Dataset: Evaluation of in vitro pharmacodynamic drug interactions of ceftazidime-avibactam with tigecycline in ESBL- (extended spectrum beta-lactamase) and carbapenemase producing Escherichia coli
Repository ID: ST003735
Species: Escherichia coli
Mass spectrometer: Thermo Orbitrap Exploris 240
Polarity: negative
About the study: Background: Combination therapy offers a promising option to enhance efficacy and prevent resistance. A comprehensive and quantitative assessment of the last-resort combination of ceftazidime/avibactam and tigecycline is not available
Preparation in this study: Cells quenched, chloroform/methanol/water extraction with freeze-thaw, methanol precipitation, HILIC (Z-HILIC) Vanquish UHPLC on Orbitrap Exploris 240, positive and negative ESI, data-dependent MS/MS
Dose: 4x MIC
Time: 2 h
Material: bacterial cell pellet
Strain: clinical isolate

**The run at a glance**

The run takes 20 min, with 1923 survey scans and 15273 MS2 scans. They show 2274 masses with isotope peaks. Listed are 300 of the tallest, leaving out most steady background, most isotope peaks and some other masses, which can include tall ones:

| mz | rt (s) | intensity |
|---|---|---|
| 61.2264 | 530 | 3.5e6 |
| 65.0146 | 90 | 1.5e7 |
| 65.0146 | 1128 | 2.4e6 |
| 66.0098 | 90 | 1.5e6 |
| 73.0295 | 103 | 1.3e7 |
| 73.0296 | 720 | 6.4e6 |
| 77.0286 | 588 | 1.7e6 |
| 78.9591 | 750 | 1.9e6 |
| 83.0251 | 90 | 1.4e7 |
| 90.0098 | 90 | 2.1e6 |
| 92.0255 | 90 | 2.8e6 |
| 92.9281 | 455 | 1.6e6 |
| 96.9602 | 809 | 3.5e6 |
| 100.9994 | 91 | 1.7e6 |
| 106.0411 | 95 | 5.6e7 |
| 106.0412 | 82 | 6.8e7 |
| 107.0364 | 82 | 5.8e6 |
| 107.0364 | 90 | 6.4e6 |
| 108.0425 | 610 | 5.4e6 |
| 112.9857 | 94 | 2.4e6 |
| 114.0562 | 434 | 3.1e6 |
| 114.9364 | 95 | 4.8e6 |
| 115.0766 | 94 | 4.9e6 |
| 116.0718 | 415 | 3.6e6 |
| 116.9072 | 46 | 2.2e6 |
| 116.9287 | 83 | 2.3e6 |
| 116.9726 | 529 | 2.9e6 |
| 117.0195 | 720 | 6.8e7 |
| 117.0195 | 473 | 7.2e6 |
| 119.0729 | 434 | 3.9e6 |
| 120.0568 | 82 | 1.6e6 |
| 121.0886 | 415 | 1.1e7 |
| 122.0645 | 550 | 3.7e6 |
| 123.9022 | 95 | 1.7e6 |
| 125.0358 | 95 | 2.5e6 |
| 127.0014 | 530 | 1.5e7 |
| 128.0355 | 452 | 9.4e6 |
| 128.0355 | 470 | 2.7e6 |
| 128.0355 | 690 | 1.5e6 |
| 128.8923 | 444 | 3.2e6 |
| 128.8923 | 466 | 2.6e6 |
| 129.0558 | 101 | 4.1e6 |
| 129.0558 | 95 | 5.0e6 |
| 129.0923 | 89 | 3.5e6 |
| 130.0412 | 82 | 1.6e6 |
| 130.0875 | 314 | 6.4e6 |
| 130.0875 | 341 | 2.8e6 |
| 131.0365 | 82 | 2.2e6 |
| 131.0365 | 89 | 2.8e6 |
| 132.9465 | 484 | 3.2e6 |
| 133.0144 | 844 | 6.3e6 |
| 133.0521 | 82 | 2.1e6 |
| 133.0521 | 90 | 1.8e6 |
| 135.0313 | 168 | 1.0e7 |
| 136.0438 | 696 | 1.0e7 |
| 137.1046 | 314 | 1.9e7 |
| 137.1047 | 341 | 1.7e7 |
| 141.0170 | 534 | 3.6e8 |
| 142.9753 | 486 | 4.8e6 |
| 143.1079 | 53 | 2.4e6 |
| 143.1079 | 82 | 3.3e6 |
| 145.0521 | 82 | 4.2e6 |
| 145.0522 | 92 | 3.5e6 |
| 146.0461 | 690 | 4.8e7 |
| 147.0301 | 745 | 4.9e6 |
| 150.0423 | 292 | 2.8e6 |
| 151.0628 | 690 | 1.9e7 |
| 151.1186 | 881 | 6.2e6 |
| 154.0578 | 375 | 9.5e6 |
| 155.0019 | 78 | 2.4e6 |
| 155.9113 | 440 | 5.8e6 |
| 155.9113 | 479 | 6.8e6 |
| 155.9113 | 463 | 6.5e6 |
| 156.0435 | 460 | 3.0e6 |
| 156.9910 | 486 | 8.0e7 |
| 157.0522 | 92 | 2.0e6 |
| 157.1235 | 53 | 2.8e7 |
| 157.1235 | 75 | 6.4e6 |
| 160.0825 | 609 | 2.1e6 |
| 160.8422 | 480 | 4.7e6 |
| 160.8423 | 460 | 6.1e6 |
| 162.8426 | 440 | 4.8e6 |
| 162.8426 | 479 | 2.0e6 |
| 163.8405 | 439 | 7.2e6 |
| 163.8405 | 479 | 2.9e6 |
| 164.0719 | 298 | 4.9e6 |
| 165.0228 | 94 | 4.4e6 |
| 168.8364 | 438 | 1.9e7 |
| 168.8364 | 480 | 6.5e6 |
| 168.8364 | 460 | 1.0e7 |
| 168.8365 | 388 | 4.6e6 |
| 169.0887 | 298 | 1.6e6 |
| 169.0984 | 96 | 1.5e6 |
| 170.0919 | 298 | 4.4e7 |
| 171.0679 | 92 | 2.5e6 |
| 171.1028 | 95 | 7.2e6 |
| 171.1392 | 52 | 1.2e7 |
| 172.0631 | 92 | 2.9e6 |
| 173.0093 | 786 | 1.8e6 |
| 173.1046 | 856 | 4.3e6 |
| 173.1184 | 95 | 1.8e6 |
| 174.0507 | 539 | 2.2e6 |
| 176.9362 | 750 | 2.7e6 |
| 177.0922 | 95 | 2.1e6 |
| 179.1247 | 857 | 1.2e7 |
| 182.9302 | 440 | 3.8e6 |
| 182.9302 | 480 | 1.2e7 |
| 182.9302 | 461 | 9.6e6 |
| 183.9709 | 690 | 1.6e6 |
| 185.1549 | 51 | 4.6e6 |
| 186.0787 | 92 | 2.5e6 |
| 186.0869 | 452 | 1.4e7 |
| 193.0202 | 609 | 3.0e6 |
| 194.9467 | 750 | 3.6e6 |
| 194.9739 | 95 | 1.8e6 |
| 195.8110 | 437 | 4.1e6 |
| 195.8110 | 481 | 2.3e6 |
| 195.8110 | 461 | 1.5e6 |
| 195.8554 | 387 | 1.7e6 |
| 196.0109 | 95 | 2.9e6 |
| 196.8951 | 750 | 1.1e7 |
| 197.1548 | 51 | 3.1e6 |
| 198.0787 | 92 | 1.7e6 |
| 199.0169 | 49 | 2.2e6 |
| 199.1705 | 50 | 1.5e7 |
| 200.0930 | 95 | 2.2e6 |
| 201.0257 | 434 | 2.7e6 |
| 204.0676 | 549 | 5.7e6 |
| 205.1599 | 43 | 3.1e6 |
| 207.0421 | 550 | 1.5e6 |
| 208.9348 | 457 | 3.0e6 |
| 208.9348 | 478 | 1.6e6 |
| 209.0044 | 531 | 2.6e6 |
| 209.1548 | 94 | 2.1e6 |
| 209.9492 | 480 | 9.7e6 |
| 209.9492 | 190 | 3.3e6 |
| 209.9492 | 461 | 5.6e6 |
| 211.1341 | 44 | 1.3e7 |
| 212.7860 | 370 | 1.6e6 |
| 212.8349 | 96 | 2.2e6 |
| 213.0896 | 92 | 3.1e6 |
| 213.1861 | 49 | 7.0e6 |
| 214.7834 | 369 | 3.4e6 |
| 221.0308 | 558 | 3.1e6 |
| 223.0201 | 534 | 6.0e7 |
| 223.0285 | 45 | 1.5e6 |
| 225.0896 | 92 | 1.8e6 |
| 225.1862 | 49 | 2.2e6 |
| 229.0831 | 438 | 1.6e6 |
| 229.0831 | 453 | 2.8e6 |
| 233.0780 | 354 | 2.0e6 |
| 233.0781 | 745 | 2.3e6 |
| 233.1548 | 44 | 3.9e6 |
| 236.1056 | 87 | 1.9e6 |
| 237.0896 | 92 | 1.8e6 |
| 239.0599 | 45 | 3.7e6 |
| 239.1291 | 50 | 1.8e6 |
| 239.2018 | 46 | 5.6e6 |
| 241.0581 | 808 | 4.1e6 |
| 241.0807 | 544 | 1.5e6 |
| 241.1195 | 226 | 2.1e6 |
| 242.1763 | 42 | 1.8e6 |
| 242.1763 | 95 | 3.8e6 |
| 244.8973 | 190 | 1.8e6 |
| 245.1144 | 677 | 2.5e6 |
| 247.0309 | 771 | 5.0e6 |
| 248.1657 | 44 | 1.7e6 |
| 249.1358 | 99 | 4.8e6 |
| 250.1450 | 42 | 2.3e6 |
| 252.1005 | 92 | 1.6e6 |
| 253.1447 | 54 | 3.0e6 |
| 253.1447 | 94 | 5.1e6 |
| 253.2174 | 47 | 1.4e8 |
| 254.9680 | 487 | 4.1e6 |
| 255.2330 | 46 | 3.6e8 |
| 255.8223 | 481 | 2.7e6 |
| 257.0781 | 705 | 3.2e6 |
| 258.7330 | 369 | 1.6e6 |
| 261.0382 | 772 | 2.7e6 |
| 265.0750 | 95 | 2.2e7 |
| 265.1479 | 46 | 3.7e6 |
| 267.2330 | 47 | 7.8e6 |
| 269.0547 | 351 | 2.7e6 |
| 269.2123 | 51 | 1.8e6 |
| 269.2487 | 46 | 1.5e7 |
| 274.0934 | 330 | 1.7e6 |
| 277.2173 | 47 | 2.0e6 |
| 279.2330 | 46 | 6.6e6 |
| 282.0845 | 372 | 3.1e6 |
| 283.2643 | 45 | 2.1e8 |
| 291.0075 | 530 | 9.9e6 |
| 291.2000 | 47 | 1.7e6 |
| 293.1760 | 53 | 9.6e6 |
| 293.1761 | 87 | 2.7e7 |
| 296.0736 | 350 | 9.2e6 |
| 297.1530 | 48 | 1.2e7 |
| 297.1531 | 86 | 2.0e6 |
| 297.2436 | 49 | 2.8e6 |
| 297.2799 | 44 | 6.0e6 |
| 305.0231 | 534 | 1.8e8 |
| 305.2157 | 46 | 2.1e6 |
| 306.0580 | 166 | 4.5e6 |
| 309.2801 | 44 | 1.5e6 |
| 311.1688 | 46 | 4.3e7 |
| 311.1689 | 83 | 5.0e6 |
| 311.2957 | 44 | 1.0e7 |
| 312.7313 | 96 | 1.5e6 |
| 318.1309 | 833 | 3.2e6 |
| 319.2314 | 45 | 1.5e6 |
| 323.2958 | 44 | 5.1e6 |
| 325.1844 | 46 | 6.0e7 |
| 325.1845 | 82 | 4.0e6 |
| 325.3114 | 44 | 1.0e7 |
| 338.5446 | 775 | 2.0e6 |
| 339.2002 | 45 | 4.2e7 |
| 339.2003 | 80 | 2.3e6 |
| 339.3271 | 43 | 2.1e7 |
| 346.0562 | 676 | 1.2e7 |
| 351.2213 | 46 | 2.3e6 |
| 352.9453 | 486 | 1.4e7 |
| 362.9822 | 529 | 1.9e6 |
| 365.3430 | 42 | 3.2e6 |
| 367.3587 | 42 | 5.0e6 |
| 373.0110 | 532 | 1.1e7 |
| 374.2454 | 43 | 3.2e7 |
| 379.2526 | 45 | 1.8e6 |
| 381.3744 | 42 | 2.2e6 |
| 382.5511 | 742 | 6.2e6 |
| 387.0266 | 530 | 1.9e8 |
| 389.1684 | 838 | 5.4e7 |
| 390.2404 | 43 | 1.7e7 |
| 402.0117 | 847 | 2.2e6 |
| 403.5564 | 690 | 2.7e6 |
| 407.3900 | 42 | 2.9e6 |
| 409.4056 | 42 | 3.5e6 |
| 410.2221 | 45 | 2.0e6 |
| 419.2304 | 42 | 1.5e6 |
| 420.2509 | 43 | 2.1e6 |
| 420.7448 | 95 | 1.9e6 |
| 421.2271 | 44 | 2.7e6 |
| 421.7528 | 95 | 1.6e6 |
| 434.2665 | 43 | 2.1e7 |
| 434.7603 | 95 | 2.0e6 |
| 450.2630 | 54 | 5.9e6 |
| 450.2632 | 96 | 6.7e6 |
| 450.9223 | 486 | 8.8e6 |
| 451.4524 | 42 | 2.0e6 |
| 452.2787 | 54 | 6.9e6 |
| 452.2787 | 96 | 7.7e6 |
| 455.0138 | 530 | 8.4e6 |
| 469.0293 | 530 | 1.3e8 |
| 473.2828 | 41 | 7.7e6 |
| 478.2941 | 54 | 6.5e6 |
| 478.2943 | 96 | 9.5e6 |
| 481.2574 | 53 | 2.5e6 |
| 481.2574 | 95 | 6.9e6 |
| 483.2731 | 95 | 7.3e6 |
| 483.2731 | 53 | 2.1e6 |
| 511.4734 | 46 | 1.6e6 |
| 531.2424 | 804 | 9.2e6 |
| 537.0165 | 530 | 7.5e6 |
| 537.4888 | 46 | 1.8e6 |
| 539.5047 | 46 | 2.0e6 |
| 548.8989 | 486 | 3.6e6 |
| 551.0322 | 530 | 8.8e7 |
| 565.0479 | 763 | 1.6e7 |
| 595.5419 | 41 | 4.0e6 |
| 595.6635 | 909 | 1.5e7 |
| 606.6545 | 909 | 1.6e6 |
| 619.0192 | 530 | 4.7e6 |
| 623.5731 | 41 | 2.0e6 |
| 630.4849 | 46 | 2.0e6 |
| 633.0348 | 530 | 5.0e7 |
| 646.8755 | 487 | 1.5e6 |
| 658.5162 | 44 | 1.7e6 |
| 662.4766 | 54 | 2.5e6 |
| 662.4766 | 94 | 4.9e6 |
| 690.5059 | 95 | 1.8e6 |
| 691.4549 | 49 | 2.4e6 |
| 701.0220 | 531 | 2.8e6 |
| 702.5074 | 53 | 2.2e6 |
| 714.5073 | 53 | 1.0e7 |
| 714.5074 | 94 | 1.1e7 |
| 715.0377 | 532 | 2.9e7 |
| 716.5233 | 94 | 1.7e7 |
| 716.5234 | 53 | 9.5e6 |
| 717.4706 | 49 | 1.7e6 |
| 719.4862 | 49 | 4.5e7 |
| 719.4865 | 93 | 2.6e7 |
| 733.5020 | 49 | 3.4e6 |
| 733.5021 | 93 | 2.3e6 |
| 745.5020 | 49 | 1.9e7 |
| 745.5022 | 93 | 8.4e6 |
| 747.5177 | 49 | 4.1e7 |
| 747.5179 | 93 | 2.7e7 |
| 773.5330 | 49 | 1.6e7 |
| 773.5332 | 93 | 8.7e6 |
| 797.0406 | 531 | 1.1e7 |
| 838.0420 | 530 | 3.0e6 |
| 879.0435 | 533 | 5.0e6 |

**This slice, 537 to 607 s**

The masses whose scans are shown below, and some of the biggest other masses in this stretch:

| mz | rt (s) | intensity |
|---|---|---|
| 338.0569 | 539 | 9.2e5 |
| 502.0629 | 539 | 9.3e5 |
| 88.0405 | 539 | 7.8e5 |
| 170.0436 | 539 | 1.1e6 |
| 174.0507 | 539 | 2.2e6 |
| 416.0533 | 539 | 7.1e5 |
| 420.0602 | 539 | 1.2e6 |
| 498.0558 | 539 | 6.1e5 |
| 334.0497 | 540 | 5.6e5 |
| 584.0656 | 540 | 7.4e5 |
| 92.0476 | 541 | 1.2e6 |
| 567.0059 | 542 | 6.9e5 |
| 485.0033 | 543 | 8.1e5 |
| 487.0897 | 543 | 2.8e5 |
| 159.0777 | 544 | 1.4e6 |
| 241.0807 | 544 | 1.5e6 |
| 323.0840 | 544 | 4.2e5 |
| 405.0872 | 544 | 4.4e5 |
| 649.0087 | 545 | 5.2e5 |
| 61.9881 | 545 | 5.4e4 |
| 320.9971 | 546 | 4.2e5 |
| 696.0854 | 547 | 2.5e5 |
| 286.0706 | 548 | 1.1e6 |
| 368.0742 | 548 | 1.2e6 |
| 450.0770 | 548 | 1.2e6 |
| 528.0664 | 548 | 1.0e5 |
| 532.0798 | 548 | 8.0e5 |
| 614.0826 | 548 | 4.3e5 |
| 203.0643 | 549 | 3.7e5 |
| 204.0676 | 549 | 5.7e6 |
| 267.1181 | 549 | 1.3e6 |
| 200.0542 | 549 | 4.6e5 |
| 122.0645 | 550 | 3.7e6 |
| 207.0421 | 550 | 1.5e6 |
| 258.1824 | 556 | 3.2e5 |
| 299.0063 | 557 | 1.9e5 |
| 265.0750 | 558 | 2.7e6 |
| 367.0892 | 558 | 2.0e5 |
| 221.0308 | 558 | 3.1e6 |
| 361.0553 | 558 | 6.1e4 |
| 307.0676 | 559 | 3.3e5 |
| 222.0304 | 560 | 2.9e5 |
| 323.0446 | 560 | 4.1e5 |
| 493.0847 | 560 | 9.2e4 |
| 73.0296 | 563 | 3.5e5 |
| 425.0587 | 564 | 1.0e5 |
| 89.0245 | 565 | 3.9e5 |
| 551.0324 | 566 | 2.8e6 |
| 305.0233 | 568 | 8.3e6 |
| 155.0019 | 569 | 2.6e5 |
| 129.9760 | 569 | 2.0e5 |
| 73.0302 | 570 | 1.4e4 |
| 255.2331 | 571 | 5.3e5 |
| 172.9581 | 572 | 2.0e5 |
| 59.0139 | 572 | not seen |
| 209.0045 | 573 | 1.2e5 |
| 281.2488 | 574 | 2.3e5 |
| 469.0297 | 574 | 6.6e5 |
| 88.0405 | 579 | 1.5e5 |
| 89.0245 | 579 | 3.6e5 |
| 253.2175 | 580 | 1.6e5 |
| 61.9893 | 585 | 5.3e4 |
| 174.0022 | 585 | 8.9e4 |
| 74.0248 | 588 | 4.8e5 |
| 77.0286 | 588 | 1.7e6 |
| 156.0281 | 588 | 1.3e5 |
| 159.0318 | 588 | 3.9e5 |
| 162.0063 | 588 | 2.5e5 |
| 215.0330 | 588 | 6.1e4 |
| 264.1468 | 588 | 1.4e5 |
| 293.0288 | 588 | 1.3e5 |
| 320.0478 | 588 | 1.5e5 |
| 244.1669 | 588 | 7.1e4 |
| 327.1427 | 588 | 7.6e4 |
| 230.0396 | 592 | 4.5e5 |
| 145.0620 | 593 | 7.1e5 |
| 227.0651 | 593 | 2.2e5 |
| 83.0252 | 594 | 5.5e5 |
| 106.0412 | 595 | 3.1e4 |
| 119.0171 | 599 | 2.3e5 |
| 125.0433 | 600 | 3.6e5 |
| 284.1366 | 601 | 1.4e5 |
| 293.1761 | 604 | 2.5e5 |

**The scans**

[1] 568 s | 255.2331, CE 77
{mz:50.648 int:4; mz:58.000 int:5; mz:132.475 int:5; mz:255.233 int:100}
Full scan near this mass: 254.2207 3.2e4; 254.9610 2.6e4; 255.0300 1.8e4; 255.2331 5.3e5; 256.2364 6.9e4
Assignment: The ion is C16H31O2-. This scan alone may not settle the call.

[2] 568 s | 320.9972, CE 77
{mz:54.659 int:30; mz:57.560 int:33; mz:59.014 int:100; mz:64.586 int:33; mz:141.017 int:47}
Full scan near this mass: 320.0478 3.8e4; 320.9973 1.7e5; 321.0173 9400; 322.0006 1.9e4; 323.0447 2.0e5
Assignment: Likely salt cluster ion: C8H12O8Na2K-. Estimated probability 0.97.

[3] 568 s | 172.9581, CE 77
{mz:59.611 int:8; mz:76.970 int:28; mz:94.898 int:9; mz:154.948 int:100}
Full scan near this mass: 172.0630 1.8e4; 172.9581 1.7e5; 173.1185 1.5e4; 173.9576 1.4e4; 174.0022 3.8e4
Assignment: Best ion formula, uncertain: C2H5O5S2-. This scan alone may not settle the call. Estimated probability 0.84.

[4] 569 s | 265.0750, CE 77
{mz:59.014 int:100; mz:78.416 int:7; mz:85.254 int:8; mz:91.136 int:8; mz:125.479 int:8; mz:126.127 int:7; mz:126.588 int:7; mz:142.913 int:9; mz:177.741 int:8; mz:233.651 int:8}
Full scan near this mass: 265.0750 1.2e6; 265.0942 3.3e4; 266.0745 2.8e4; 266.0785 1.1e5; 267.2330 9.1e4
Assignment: Best ion formula, uncertain: C10H17O6S-. Estimated probability 0.53.

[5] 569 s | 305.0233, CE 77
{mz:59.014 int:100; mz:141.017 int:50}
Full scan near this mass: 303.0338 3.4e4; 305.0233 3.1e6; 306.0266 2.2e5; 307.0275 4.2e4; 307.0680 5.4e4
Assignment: Likely salt cluster ion: C8H12O8Na3-. This scan alone may not settle the call. Estimated probability 0.95.

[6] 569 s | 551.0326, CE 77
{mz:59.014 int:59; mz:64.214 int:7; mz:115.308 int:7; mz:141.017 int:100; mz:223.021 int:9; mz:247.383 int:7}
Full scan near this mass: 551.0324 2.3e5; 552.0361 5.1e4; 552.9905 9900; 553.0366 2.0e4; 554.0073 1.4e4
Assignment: Likely salt cluster ion: C14H21O14Na6-. Estimated probability 0.94.

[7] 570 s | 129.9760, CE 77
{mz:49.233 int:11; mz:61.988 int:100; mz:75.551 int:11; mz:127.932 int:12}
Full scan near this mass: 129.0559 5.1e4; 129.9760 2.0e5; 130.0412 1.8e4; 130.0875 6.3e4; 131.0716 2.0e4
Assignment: Likely salt cluster ion: CHNO5Na-. This scan alone may not settle the call. Estimated probability 0.95.

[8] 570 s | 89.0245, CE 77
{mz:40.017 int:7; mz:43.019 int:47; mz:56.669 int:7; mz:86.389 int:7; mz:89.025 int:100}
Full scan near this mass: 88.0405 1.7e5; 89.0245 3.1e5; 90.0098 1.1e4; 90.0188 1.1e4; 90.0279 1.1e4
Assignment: The ion is C3H5O3-. This scan alone may not settle the call. Estimated probability 0.98.

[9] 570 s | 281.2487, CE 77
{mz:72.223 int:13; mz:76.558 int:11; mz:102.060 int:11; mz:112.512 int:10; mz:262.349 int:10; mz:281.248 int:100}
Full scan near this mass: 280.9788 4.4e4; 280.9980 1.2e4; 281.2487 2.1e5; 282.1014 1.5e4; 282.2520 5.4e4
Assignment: The ion is C18H33O2-. This scan alone may not settle the call.

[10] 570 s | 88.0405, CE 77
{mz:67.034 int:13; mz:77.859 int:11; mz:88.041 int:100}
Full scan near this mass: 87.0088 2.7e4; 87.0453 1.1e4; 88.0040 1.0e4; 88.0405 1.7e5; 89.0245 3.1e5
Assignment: The ion is C3H6NO2-. This scan alone may not settle the call.

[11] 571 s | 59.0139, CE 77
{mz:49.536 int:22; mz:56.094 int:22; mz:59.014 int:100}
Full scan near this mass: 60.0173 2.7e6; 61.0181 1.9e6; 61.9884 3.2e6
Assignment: The ion is C2H3O2-. This scan alone may not settle the call.

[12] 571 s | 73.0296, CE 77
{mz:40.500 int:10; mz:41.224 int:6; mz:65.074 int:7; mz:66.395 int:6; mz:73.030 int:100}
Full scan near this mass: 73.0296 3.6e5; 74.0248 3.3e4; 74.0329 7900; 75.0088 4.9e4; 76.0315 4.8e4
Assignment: Best ion formula, uncertain: C3H5O2-. This scan alone may not settle the call.

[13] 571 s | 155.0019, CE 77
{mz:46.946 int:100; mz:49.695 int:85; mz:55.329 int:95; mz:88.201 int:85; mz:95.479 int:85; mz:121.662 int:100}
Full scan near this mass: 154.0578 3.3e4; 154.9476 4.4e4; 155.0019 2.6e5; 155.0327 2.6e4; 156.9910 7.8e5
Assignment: Best ion formula, uncertain: C3H7O5S-. This scan alone may not settle the call. Some main peaks are unassigned, so the spectrum may be mixed.

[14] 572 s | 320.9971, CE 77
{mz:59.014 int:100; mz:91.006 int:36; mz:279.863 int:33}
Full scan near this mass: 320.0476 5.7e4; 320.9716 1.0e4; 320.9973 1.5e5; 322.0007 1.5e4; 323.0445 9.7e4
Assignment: Likely salt cluster ion: C8H12O8Na2K-. This scan alone may not settle the call. Estimated probability 0.95.

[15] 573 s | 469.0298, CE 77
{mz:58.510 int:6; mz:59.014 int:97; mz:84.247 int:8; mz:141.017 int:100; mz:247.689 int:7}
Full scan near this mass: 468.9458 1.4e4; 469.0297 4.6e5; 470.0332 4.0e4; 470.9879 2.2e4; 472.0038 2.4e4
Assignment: Likely salt cluster ion: C12H18O12Na5-. Estimated probability 0.92.

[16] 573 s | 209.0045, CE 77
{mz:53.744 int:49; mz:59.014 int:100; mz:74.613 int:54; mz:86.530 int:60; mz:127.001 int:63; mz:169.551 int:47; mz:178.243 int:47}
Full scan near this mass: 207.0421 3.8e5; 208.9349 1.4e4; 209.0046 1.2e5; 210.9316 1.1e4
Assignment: Likely salt cluster ion: C5H7O6Na2-. Estimated probability 0.97.

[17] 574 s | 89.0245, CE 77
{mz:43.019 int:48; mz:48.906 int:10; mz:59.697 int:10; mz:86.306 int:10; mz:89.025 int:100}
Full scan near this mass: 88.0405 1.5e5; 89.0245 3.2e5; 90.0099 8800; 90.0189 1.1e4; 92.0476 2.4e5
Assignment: The ion is C3H5O3-. This scan alone may not settle the call. Estimated probability 0.98.

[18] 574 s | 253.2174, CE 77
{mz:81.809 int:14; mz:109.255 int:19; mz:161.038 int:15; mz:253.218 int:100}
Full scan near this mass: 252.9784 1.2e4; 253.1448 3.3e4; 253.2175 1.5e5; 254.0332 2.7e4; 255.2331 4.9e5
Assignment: The ion is C16H29O2-. This scan alone may not settle the call.

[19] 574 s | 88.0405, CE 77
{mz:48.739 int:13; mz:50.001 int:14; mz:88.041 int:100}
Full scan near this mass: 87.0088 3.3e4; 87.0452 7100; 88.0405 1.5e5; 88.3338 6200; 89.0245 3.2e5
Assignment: The ion is C3H6NO2-. This scan alone may not settle the call.

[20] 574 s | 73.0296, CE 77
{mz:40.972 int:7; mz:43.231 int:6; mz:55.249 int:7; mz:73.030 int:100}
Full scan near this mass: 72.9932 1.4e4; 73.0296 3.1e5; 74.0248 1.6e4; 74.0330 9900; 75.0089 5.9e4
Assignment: Best ion formula, uncertain: C3H5O2-. This scan alone may not settle the call.

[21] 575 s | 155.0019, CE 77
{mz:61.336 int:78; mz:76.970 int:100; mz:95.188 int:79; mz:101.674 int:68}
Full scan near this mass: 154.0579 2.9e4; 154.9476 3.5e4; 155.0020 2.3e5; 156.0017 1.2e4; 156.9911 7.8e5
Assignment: Best ion formula, uncertain: C3H7O5S-. This scan alone may not settle the call. Some main peaks are unassigned, so the spectrum may be mixed.

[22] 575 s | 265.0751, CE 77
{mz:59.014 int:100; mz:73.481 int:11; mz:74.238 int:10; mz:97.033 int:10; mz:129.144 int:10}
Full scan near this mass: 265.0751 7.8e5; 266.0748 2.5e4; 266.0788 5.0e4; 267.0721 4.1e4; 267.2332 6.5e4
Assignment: Best ion formula, uncertain: C10H17O6S-. This scan alone may not settle the call. Estimated probability 0.82.

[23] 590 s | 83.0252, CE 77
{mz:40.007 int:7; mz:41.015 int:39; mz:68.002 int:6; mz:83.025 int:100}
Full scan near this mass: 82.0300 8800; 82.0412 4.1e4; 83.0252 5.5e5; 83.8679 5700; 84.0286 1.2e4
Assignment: C3H3N2O-; most likely C3H4N2O as [M-H]-. No structure assigned. Estimated probability 0.99.
Structure candidates for C3H4N2O [M-H]-, most likely first:
  N-cyanoacetamide, CC(=O)NC#N: 0.43
  not listed: 0.57

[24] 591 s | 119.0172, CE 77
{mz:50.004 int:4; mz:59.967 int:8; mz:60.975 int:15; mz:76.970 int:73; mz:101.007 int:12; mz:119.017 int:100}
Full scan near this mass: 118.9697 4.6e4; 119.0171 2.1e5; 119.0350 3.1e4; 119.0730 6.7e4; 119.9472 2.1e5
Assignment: Assigned product ions: 101.007 C4H5OS-, 76.970 CHO2S-, 60.975 CHOS-. Best ion formula, uncertain: C4H7O2S-. Estimated probability 0.51. Class: Sulfonyls.

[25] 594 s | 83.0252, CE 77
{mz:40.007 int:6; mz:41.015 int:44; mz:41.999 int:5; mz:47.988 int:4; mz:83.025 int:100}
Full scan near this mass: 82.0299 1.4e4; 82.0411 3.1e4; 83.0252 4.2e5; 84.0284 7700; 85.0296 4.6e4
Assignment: C3H3N2O-; most likely C3H4N2O as [M-H]-. No structure assigned. Estimated probability 0.98.
Structure candidates for C3H4N2O [M-H]-, most likely first:
  N-cyanoacetamide, CC(=O)NC#N: 0.32
  not listed: 0.68

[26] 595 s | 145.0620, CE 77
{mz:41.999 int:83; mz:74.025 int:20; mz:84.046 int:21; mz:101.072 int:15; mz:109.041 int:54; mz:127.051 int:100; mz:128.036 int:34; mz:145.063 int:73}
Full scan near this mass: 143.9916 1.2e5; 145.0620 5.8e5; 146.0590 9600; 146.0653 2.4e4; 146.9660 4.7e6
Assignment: Fragments: 128.036 C5H6NO3-, 127.051 C5H7N2O2-, 109.041 C5H5N2O-, 101.072 C4H9N2O-, 84.046 C4H6NO-, 74.025 C2H4NO2-. Putatively Glutamine (C5H10N2O3, [M-H]-): N=C(O)CCC(N)C(=O)O Ambiguous: Ala-gly (CC(N)C(O)=NCC(=O)O) fits too. (Carboxylic acids and derivatives)

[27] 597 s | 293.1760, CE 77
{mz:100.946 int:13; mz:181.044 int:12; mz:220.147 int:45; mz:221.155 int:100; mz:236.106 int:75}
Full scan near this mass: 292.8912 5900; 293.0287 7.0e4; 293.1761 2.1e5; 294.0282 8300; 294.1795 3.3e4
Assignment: The ion is C17H25O4-. Estimated probability 1.00. Class: Prenol lipids.

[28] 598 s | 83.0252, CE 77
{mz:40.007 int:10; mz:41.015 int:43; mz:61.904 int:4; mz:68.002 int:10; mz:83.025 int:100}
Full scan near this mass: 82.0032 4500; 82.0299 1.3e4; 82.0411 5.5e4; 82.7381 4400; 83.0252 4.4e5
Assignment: C3H3N2O-; most likely C3H4N2O as [M-H]-. No structure assigned. Estimated probability 0.99.
Structure candidates for C3H4N2O [M-H]-, most likely first:
  N-cyanoacetamide, CC(=O)NC#N: 0.43
  not listed: 0.57

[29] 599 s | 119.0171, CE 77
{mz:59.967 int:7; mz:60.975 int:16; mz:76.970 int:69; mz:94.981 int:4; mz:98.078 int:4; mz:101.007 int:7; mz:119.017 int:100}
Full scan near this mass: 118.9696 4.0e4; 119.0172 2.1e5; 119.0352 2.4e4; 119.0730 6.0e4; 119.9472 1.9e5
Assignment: Fragment formulas: 76.970 CHO2S-, 60.975 CHOS-. Best ion formula, uncertain: C4H7O2S-. Estimated probability 0.51. Class: Sulfonyls.

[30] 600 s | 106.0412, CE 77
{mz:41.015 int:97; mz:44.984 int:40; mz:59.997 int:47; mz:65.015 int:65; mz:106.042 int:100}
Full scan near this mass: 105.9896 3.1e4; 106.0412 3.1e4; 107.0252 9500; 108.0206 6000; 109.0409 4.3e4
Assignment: C5H4N3-; most likely C5H5N3 as [M-H]-. No structure assigned. Estimated probability 0.93.

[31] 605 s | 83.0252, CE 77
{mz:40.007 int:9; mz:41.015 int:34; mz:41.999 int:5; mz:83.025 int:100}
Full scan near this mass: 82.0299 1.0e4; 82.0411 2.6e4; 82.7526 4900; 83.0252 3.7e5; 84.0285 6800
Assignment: C3H3N2O-; most likely C3H4N2O as [M-H]-. No structure assigned. Estimated probability 0.98.
Structure candidates for C3H4N2O [M-H]-, most likely first:
  N-cyanoacetamide, CC(=O)NC#N: 0.32
  not listed: 0.68

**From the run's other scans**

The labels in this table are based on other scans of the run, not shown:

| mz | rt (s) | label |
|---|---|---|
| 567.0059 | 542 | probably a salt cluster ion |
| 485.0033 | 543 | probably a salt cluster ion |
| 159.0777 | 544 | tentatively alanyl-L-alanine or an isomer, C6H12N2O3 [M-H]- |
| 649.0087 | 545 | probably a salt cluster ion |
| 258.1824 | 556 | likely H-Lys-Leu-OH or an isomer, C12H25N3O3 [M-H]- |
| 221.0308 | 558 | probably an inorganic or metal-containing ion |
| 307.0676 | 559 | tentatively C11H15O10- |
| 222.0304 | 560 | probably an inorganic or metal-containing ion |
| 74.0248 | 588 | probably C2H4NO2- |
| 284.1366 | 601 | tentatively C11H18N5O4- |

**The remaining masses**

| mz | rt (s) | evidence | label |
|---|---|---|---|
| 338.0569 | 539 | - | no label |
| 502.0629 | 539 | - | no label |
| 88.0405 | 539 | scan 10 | probably C3H6NO2- |
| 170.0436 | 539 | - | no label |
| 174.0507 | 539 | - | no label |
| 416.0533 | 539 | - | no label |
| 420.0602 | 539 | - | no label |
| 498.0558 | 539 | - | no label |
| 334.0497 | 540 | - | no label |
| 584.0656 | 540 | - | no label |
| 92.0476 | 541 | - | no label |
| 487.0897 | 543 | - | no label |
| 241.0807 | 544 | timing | probably [M-H+CH3COONa]- of the molecule that gives 159.0777 (tentatively alanyl-L-alanine or an isomer) |
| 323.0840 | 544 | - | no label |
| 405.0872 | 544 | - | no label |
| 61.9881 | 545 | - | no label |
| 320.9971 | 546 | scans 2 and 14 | probably a salt cluster ion |
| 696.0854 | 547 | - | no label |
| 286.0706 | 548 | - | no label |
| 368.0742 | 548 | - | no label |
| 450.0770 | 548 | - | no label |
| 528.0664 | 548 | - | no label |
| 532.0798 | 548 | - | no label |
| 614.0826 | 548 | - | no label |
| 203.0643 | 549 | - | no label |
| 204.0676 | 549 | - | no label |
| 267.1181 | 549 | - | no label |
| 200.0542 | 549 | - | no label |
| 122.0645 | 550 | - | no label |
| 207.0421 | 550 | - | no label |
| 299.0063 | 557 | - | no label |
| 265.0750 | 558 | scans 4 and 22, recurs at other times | tentatively C10H17O6S- (perhaps background, or a peak's tail) |
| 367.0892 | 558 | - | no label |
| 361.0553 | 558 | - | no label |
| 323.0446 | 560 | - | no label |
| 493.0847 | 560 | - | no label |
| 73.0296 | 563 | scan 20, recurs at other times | tentatively C3H5O2- (perhaps background, or a peak's tail) |
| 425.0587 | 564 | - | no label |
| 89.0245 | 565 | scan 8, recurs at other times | probably C3H5O3- (perhaps background, or a peak's tail) |
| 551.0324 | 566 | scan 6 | probably a salt cluster ion |
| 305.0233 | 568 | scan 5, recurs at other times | probably a salt cluster ion (perhaps background, or a peak's tail) |
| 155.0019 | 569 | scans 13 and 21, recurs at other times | tentatively C3H7O5S- (the spectrum may be mixed) (perhaps background, or a peak's tail) |
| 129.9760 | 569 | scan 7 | probably a salt cluster ion |
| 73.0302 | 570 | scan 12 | tentatively C3H5O2- |
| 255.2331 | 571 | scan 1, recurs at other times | probably C16H31O2- (perhaps background, or a peak's tail) |
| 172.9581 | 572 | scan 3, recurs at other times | tentatively C2H5O5S2- (perhaps background, or a peak's tail) |
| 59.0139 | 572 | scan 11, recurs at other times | probably C2H3O2- (not in the survey scan, so doubtful) (perhaps background, or a peak's tail) |
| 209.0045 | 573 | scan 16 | probably a salt cluster ion |
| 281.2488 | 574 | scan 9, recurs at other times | probably C18H33O2- (perhaps background, or a peak's tail) |
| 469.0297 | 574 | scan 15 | probably a salt cluster ion |
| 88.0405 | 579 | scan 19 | probably C3H6NO2- |
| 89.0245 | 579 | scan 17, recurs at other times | probably C3H5O3- (perhaps background, or a peak's tail) |
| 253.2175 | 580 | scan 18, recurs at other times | probably C16H29O2- (perhaps background, or a peak's tail) |
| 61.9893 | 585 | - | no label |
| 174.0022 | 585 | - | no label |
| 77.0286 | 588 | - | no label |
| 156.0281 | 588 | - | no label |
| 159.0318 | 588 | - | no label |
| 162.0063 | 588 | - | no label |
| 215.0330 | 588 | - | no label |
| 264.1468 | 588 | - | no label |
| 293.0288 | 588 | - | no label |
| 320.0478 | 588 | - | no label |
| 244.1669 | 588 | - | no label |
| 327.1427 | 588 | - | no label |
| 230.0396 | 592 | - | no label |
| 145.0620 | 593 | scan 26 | putatively Glutamine or an isomer, C5H10N2O3 [M-H]- |
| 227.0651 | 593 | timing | probably [M-H+CH3COONa]- of the molecule that gives 145.0620 (putatively Glutamine or an isomer) |
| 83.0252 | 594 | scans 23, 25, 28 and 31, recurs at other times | probably C3H4N2O [M-H]- (perhaps background, or a peak's tail) |
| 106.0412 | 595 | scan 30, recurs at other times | probably C5H5N3 [M-H]- (perhaps background, or a peak's tail) |
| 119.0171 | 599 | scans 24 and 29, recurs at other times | tentatively C4H7O2S- (perhaps background, or a peak's tail) |
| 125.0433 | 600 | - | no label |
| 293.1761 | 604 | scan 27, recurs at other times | C17H25O4- (perhaps background, or a peak's tail) |

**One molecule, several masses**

- At 544 s, 2 masses probably come from one molecule, tentatively alanyl-L-alanine or an isomer (C6H12N2O3): 159.0777 [M-H]- and 241.0807 [M-H+CH3COONa]-.
- At 593 s, 2 masses probably come from one molecule, putatively Glutamine or an isomer (C5H10N2O3): 145.0620 [M-H]- and 227.0651 [M-H+CH3COONa]-.